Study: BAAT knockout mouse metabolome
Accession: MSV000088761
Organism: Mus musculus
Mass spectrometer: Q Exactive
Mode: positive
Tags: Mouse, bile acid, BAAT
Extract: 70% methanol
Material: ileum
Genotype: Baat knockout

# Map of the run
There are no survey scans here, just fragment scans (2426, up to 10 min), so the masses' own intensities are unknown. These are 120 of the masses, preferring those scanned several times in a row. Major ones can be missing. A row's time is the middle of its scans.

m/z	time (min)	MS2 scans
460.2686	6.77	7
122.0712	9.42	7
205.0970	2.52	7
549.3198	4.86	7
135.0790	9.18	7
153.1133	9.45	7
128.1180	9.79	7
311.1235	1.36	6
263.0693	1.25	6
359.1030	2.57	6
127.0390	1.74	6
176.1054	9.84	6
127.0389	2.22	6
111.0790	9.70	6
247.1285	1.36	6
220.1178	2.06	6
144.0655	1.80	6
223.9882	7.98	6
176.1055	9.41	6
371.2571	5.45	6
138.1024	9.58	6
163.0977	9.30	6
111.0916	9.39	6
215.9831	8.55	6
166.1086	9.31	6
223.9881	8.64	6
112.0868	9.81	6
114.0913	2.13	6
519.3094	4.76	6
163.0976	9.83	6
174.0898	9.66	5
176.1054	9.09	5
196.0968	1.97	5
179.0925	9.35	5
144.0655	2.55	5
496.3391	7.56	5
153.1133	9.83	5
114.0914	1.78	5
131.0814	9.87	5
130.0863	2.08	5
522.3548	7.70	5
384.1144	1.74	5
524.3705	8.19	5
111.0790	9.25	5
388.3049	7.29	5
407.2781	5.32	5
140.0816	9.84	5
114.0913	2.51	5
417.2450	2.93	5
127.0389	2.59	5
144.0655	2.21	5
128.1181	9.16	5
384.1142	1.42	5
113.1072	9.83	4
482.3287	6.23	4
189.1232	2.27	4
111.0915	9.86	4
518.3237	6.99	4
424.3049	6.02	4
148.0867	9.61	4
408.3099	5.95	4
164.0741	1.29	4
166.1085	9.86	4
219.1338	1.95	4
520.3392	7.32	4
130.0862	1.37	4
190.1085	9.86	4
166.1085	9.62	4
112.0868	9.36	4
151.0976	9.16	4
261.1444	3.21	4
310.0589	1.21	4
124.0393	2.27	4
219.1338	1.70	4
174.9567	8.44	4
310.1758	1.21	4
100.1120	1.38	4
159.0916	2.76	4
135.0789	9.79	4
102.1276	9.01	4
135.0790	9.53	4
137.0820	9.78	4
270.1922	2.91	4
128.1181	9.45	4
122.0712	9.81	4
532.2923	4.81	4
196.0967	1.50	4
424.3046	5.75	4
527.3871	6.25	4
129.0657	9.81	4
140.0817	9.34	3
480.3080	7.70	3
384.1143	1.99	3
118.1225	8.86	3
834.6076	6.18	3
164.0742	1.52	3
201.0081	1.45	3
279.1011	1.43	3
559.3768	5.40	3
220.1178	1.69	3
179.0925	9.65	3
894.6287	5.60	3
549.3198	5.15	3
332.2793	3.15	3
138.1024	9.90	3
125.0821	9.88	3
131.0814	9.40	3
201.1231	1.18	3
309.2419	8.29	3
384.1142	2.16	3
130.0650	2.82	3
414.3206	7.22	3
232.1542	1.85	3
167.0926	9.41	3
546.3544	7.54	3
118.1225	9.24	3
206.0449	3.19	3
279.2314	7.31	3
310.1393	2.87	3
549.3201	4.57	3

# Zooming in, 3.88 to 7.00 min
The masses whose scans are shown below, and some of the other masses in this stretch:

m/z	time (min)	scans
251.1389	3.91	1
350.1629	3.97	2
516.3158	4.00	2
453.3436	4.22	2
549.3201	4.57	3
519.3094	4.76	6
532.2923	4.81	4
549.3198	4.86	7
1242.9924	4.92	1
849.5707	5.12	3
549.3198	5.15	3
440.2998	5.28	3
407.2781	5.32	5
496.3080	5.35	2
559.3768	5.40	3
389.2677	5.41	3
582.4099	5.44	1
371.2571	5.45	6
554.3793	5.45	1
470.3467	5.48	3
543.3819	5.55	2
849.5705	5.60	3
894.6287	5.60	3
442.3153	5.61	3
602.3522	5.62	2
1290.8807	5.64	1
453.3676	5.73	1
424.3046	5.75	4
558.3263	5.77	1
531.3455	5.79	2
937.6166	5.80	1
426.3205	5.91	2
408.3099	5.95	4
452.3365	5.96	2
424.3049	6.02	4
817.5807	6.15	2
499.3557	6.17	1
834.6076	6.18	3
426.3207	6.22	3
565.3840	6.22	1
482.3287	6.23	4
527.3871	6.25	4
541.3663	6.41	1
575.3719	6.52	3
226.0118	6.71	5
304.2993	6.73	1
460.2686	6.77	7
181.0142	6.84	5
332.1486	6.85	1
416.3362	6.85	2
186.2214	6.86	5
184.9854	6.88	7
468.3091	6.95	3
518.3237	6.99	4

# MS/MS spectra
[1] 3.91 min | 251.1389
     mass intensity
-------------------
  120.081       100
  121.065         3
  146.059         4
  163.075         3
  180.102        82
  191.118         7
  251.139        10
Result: [M+H]+ of C13H18N2O3; a weak lead is COC(=O)C(Cc1ccccc1)NC(=O)C(C)N or something close to it. Confidence 0.63.
Peak formulas, by exact mass: 120.081 C8H10N+; 180.102 C10H14NO2+ (loss of C3H5NO); 191.118 C11H15N2O+ (loss of C2H4O2); 251.139 C13H19N2O3+ (precursor)

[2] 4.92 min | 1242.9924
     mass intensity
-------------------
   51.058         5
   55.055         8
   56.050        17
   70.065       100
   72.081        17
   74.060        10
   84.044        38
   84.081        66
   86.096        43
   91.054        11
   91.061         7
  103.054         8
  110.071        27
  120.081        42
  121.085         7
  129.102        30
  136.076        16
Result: By mass alone: 136.076 C8H10NO+, 129.102 C6H13N2O+, 120.081 C8H10N+, 110.071 C5H8N3+, 103.054 C8H7+, 91.054 C7H7+, 86.096 C5H12N+, 84.081 C5H10N+, 84.044 C4H6NO+, 74.060 C3H8NO+, 72.081 C4H10N+, 70.065 C4H8N+, 56.050 C3H6N+, 55.055 C4H7+. Possible markers: 136.076 (tyrosine immonium), 120.081 (phenylalanine immonium), 110.071 (histidine immonium). No confident formula. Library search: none.

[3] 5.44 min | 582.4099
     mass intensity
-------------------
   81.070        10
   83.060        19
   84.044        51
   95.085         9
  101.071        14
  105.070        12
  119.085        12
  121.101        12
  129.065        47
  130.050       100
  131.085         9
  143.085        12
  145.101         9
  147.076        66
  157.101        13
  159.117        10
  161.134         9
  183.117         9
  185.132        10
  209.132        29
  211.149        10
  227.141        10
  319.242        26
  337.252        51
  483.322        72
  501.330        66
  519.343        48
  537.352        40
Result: Best ion formula, uncertain: C31H56N3O7+. Confidence 0.59.
Peak formulas, by exact mass: 81.070 C6H9+; 83.060 C4H7N2+; 84.044 C4H6NO+; 95.085 C7H11+; 101.071 C4H9N2O+; 105.070 C8H9+; 119.085 C9H11+; 121.101 C9H13+; 129.065 C5H9N2O2+; 130.050 C5H8NO3+; 131.085 C10H11+; 143.085 C11H11+; 145.101 C11H13+; 147.076 C5H11N2O3+; 157.101 C12H13+; 159.117 C12H15+; 183.117 C14H15+; 185.132 C14H17+; 209.132 C16H17+; 211.149 C16H19+; 227.141 C14H17N3+•; 319.242 C24H31+; 483.322 C29H43N2O4+; 501.330 C29H45N2O5+; 519.343 C29H47N2O6+; 537.352 C29H49N2O7+ (loss of C2H7N)

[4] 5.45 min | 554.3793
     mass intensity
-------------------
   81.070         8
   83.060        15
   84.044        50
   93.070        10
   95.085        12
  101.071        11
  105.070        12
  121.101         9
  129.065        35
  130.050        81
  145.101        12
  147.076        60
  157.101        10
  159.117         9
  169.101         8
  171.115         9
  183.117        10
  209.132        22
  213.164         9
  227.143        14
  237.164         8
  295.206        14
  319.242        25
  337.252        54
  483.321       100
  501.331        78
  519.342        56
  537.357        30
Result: Tentatively Gln-CA, CC(CCC(=O)NC(CCC(N)=O)C(=O)O)C1CCC2C3C(O)CC4CC(O)CCC4(C)C3CC(O)C12C (C29H48N2O7, [M+NH4]+). Confidence 0.63.
Peak formulas, by exact mass: 81.070 C6H9+; 83.060 C4H7N2+; 84.044 C4H6NO+; 93.070 C7H9+; 95.085 C7H11+; 101.071 C4H9N2O+; 105.070 C8H9+; 121.101 C9H13+; 129.065 C5H9N2O2+; 130.050 C5H8NO3+; 145.101 C11H13+; 147.076 C5H11N2O3+; 157.101 C12H13+; 159.117 C12H15+; 169.101 C13H13+; 183.117 C14H15+; 209.132 C16H17+; 213.164 C16H21+; 227.143 C16H19O+; 237.164 C18H21+; 295.206 C21H27O+; 483.321 C29H43N2O4+; 501.331 C29H45N2O5+ (loss of 2 H2O + NH3); 519.342 C29H47N2O6+ (loss of H2O + NH3)
Chance of each structure for C29H48N2O7 [M+NH4]+: 63% Gln-CA, CC(CCC(=O)NC(CCC(N)=O)C(=O)O)C1CCC2C3C(O)CC4CC(O)CCC4(C)C3CC(O)C12C; 37% something else

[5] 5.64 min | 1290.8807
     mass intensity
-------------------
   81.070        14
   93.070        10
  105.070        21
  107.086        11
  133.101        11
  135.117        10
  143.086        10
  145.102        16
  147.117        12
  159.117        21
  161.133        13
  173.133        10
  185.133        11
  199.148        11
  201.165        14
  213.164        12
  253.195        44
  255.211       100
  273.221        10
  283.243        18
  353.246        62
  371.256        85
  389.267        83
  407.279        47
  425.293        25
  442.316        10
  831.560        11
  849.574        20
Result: By mass alone: 161.133 C12H17+, 147.117 C11H15+, 145.102 C11H13+, 133.101 C10H13+, 107.086 C8H11+, 105.070 C8H9+, 93.070 C7H9+, 81.070 C6H9+. No confident formula. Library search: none.

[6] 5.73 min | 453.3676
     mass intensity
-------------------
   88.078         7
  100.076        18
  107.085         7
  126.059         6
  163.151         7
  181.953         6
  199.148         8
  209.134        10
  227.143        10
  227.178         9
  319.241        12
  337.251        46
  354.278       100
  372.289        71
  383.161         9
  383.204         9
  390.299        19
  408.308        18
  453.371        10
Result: Likely formula C26H45NO4 ([M+NH4]+, ion C26H49N2O4+). Confidence 0.88.
Peak formulas, by exact mass: 100.076 C5H10NO+; 107.085 C8H11+; 199.148 C15H19+; 227.143 C16H19O+; 227.178 C17H23+; 354.278 C24H36NO+; 372.289 C24H38NO2+; 390.299 C24H40NO3+; 453.371 C26H49N2O4+ (precursor)
Chance of each structure for C26H45NO4 [M+NH4]+: 16% CC(CCC(=O)N(C)C)C1CCC2C3C(O)CC4CC(O)CCC4(C)C3CC(O)C12C (in silico); 9% CCNC(=O)CCC(C)C1CCC2C3C(O)CC4CC(O)CCC4(C)C3CC(O)C12C; 75% something else

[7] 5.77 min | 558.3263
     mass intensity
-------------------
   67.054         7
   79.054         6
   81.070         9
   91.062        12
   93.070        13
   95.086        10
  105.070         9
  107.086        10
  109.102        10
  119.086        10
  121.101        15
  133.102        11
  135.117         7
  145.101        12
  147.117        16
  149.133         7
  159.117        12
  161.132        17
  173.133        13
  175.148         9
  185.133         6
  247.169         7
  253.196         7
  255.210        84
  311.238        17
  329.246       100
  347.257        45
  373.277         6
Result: Likely formula C28H44O10 ([M+NH4]+, ion C28H48NO10+). Confidence 0.98.
Peak formulas, by exact mass: 67.054 C5H7+; 79.054 C6H7+; 81.070 C6H9+; 93.070 C7H9+; 95.086 C7H11+; 105.070 C8H9+; 107.086 C8H11+; 109.102 C8H13+; 119.086 C9H11+; 121.101 C9H13+; 133.102 C10H13+; 135.117 C10H15+; 145.101 C11H13+; 147.117 C11H15+; 149.133 C11H17+; 159.117 C12H15+; 161.132 C12H17+; 173.133 C13H17+; 175.148 C13H19+; 185.133 C14H17+; 247.169 C16H23O2+; 253.196 C19H25+; 255.210 C19H27+; 329.246 C22H33O2+; 347.257 C22H35O3+

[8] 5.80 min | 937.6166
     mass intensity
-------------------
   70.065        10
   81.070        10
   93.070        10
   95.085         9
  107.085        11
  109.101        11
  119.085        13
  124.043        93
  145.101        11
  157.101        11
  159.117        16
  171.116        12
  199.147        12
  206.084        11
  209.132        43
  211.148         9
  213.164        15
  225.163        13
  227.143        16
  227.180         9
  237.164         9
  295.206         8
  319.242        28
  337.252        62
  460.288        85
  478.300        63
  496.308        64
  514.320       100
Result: By mass alone: 171.116 C13H15+, 159.117 C12H15+, 157.101 C12H13+, 145.101 C11H13+, 119.085 C9H11+, 109.101 C8H13+, 107.085 C8H11+, 95.085 C7H11+, 93.070 C7H9+, 81.070 C6H9+, 70.065 C4H8N+. No confident formula. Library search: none.

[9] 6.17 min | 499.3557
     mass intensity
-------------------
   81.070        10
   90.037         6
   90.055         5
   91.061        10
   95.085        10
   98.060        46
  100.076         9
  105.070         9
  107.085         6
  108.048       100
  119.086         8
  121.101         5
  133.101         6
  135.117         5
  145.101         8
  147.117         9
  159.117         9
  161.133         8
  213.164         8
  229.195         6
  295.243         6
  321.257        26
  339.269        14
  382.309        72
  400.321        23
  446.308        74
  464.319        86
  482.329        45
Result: The ion is C27H51N2O4S+. Confidence 0.99. Class: Steroids and steroid derivatives.
Peak formulas, by exact mass: 81.070 C6H9+; 90.037 C3H8NS+; 90.055 C3H8NO2+; 95.085 C7H11+; 98.060 C5H8NO+; 100.076 C5H10NO+; 105.070 C8H9+; 107.085 C8H11+; 108.048 C3H10NOS+; 119.086 C9H11+; 121.101 C9H13+; 133.101 C10H13+; 135.117 C10H15+; 145.101 C11H13+; 147.117 C11H15+; 159.117 C12H15+; 161.133 C12H17+; 213.164 C16H21+; 229.195 C17H25+; 339.269 C24H35O+; 382.309 C26H40NO+; 400.321 C26H42NO2+; 446.308 C27H44NO2S+ (loss of 2 H2O + NH3); 464.319 C27H46NO3S+ (loss of H2O + NH3); 482.329 C27H48NO4S+ (loss of NH3)

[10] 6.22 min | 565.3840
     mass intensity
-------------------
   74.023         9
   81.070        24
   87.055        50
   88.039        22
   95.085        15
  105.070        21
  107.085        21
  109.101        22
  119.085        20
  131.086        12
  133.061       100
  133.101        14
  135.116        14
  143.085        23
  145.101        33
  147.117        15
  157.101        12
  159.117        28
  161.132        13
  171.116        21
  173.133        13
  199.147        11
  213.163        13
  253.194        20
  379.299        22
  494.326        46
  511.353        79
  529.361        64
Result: Likely formula C31H52N2O7 ([M+H]+, ion C31H53N2O7+). Confidence 1.00. Class: Steroids and steroid derivatives.
Peak formulas, by exact mass: 74.023 C2H4NO2+; 81.070 C6H9+; 87.055 C3H7N2O+; 88.039 C3H6NO2+; 95.085 C7H11+; 105.070 C8H9+; 107.085 C8H11+; 109.101 C8H13+; 119.085 C9H11+; 131.086 C10H11+; 133.061 C4H9N2O3+; 133.101 C10H13+; 135.116 C10H15+; 143.085 C11H11+; 145.101 C11H13+; 147.117 C11H15+; 157.101 C12H13+; 159.117 C12H15+; 161.132 C12H17+; 171.116 C13H15+; 173.133 C13H17+; 199.147 C15H19+; 213.163 C16H21+; 253.194 C19H25+; 494.326 C31H44NO4+; 511.353 C31H47N2O4+ (loss of 3 H2O); 529.361 C31H49N2O5+ (loss of 2 H2O)

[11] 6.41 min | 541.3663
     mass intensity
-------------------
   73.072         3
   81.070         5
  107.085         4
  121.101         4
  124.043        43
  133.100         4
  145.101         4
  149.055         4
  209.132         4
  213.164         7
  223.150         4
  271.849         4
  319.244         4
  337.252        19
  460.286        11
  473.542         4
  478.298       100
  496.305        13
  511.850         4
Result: Best ion formula, uncertain: C29H53N2O5S+. Confidence 0.61.
Peak formulas, by exact mass: 81.070 C6H9+; 107.085 C8H11+; 121.101 C9H13+; 124.043 C3H10NO2S+; 133.100 C10H13+; 145.101 C11H13+; 213.164 C16H21+; 319.244 C21H35S+; 337.252 C16H37N2O3S+; 460.286 C27H42NO3S+; 478.298 C27H44NO4S+

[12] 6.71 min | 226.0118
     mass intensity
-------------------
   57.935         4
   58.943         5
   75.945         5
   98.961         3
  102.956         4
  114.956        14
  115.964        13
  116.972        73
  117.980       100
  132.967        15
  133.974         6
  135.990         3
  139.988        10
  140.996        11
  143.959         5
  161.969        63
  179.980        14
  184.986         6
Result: Reads as inorganic or metal-containing ion. Confidence 0.80.

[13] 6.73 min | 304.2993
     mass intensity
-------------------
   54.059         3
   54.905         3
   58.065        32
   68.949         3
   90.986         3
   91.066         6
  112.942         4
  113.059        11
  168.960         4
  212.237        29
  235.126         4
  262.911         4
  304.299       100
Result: The ion is C21H38N+. This scan alone may not settle the call. Confidence 0.98.
Peak formulas, by exact mass: 58.065 C3H8N+; 212.237 C14H30N+ (loss of C7H8); 304.299 C21H38N+ (precursor)

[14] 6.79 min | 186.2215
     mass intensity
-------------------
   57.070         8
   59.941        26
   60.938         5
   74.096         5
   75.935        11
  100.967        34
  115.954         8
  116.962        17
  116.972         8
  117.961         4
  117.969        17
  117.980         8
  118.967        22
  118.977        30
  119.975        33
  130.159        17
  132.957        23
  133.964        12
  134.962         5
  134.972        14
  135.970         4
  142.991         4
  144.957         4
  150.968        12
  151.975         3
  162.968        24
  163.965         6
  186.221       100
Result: The ion is C12H28N+. Some main peaks are unassigned, so the spectrum may be mixed.

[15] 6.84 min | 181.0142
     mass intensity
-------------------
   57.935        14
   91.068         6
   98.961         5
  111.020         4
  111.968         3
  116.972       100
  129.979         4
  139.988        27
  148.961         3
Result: Reads as inorganic or metal-containing ion. Confidence 0.80.

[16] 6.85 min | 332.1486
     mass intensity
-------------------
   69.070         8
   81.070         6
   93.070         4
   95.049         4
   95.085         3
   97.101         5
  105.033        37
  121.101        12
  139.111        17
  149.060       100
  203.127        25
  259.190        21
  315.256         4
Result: [M+NH4]+ of C18H18O5, probably Diethylene glycol dibenzoate, O=C(OCCOCCOC(=O)c1ccccc1)c1ccccc1. Confidence 0.86.
Peak formulas, by exact mass: 69.070 C5H9+; 81.070 C6H9+; 93.070 C7H9+; 95.049 C6H7O+; 97.101 C7H13+; 105.033 C7H5O+ benzoyl; 121.101 C9H13+; 139.111 C9H15O+; 149.060 C9H9O2+
Chance of each structure for C18H18O5 [M+NH4]+: 86% Diethylene glycol dibenzoate, O=C(OCCOCCOC(=O)c1ccccc1)c1ccccc1; 4% 1-(1-benzoyloxyethoxy)ethyl benzoate, CC(OC(=O)c1ccccc1)OC(C)OC(=O)c1ccccc1; 10% something else

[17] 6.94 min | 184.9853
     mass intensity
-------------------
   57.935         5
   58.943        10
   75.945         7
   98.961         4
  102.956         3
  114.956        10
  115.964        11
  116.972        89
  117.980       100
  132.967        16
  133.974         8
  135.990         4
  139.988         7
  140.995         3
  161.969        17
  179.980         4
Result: Reads as inorganic or metal-containing ion. Confidence 0.80.

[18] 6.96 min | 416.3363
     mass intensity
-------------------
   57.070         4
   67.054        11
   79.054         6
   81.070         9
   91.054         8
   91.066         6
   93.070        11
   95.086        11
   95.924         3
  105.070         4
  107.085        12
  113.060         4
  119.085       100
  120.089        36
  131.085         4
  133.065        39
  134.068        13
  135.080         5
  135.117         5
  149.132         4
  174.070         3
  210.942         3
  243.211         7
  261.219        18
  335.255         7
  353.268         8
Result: Best ion formula, uncertain: C23H46NO5+. Another ion of the same compound would help confirm this. Confidence 0.77.
Peak formulas, by exact mass: 67.054 C5H7+; 79.054 C6H7+; 81.070 C6H9+; 91.054 C7H7+; 93.070 C7H9+; 95.086 C7H11+; 105.070 C8H9+; 107.085 C8H11+; 119.085 C9H11+; 131.085 C10H11+; 133.065 C9H9O+; 135.080 C9H11O+; 135.117 C10H15+; 353.268 C21H37O4+

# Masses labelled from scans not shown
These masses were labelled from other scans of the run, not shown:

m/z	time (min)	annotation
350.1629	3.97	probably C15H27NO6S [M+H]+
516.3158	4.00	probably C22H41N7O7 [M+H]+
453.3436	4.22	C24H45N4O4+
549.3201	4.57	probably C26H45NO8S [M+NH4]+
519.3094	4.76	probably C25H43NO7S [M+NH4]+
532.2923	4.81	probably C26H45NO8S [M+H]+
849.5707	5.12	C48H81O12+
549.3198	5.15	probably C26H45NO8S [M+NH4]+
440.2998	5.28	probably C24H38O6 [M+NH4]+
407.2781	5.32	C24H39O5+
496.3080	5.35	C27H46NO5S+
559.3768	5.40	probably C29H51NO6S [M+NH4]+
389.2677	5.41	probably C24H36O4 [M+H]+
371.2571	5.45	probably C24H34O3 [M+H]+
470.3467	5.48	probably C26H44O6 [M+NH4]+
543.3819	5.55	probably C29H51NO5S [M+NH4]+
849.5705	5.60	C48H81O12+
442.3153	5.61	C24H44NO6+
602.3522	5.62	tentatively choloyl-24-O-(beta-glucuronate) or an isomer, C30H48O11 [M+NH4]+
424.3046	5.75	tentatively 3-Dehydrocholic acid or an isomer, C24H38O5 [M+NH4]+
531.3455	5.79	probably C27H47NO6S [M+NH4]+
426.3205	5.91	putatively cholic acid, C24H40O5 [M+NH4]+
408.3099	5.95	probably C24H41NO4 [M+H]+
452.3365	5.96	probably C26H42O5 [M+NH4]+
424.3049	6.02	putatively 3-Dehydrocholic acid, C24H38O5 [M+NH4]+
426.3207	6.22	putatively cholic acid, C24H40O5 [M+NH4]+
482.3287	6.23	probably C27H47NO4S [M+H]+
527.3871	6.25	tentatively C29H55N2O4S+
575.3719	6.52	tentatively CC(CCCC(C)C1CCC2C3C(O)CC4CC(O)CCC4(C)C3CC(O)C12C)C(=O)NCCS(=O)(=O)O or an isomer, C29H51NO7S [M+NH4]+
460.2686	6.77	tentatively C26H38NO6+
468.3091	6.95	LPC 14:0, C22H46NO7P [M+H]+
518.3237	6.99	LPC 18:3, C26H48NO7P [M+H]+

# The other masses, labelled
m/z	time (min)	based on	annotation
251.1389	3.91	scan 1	tentatively COC(=O)C(Cc1ccccc1)NC(=O)C(C)N or an isomer, C13H18N2O3 [M+H]+
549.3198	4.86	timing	probably [M+NH4]+ of the molecule that gives 532.2923 (C26H45NO8S)
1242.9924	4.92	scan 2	not assigned
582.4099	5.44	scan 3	tentatively C31H56N3O7+
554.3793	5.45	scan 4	tentatively Gln-CA, C29H48N2O7 [M+NH4]+
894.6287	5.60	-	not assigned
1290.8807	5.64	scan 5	not assigned
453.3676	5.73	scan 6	probably C26H45NO4 [M+NH4]+
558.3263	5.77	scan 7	probably C28H44O10 [M+NH4]+
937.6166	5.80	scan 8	not assigned
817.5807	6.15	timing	probably [2M+H]+ of the molecule that gives 426.3207 (putatively cholic acid)
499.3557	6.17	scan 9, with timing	probably [M+NH4]+ of the molecule that gives 482.3287 (C27H47NO4S)
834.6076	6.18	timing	probably [2M+NH4]+ of the molecule that gives 426.3207 (putatively cholic acid)
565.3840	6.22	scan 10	probably C31H52N2O7 [M+H]+
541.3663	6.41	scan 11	tentatively C29H53N2O5S+
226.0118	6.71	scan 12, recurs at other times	probably an inorganic or metal-containing ion (perhaps background, or a peak's tail)
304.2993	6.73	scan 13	probably C21H38N+
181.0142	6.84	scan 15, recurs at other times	probably an inorganic or metal-containing ion (perhaps background, or a peak's tail)
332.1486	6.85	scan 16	likely Diethylene glycol dibenzoate, C18H18O5 [M+NH4]+, usually a lab contaminant
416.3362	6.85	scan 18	tentatively C23H46NO5+
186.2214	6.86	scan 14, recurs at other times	probably C12H28N+ (the spectrum may be mixed) (perhaps background, or a peak's tail)
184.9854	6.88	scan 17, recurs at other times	probably an inorganic or metal-containing ion (perhaps background, or a peak's tail)

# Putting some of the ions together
- At 4.81 min, 2 masses probably come from one molecule, C26H45NO8S: 532.2923 [M+H]+ and 549.3198 [M+NH4]+.
- At 6.22 min, 3 masses probably come from one molecule, putatively cholic acid (C24H40O5): 426.3207 [M+NH4]+, 817.5807 [2M+H]+ and 834.6076 [2M+NH4]+.
- At 6.23 min, 2 masses probably come from one molecule, C27H47NO4S: 482.3287 [M+H]+ and 499.3557 [M+NH4]+.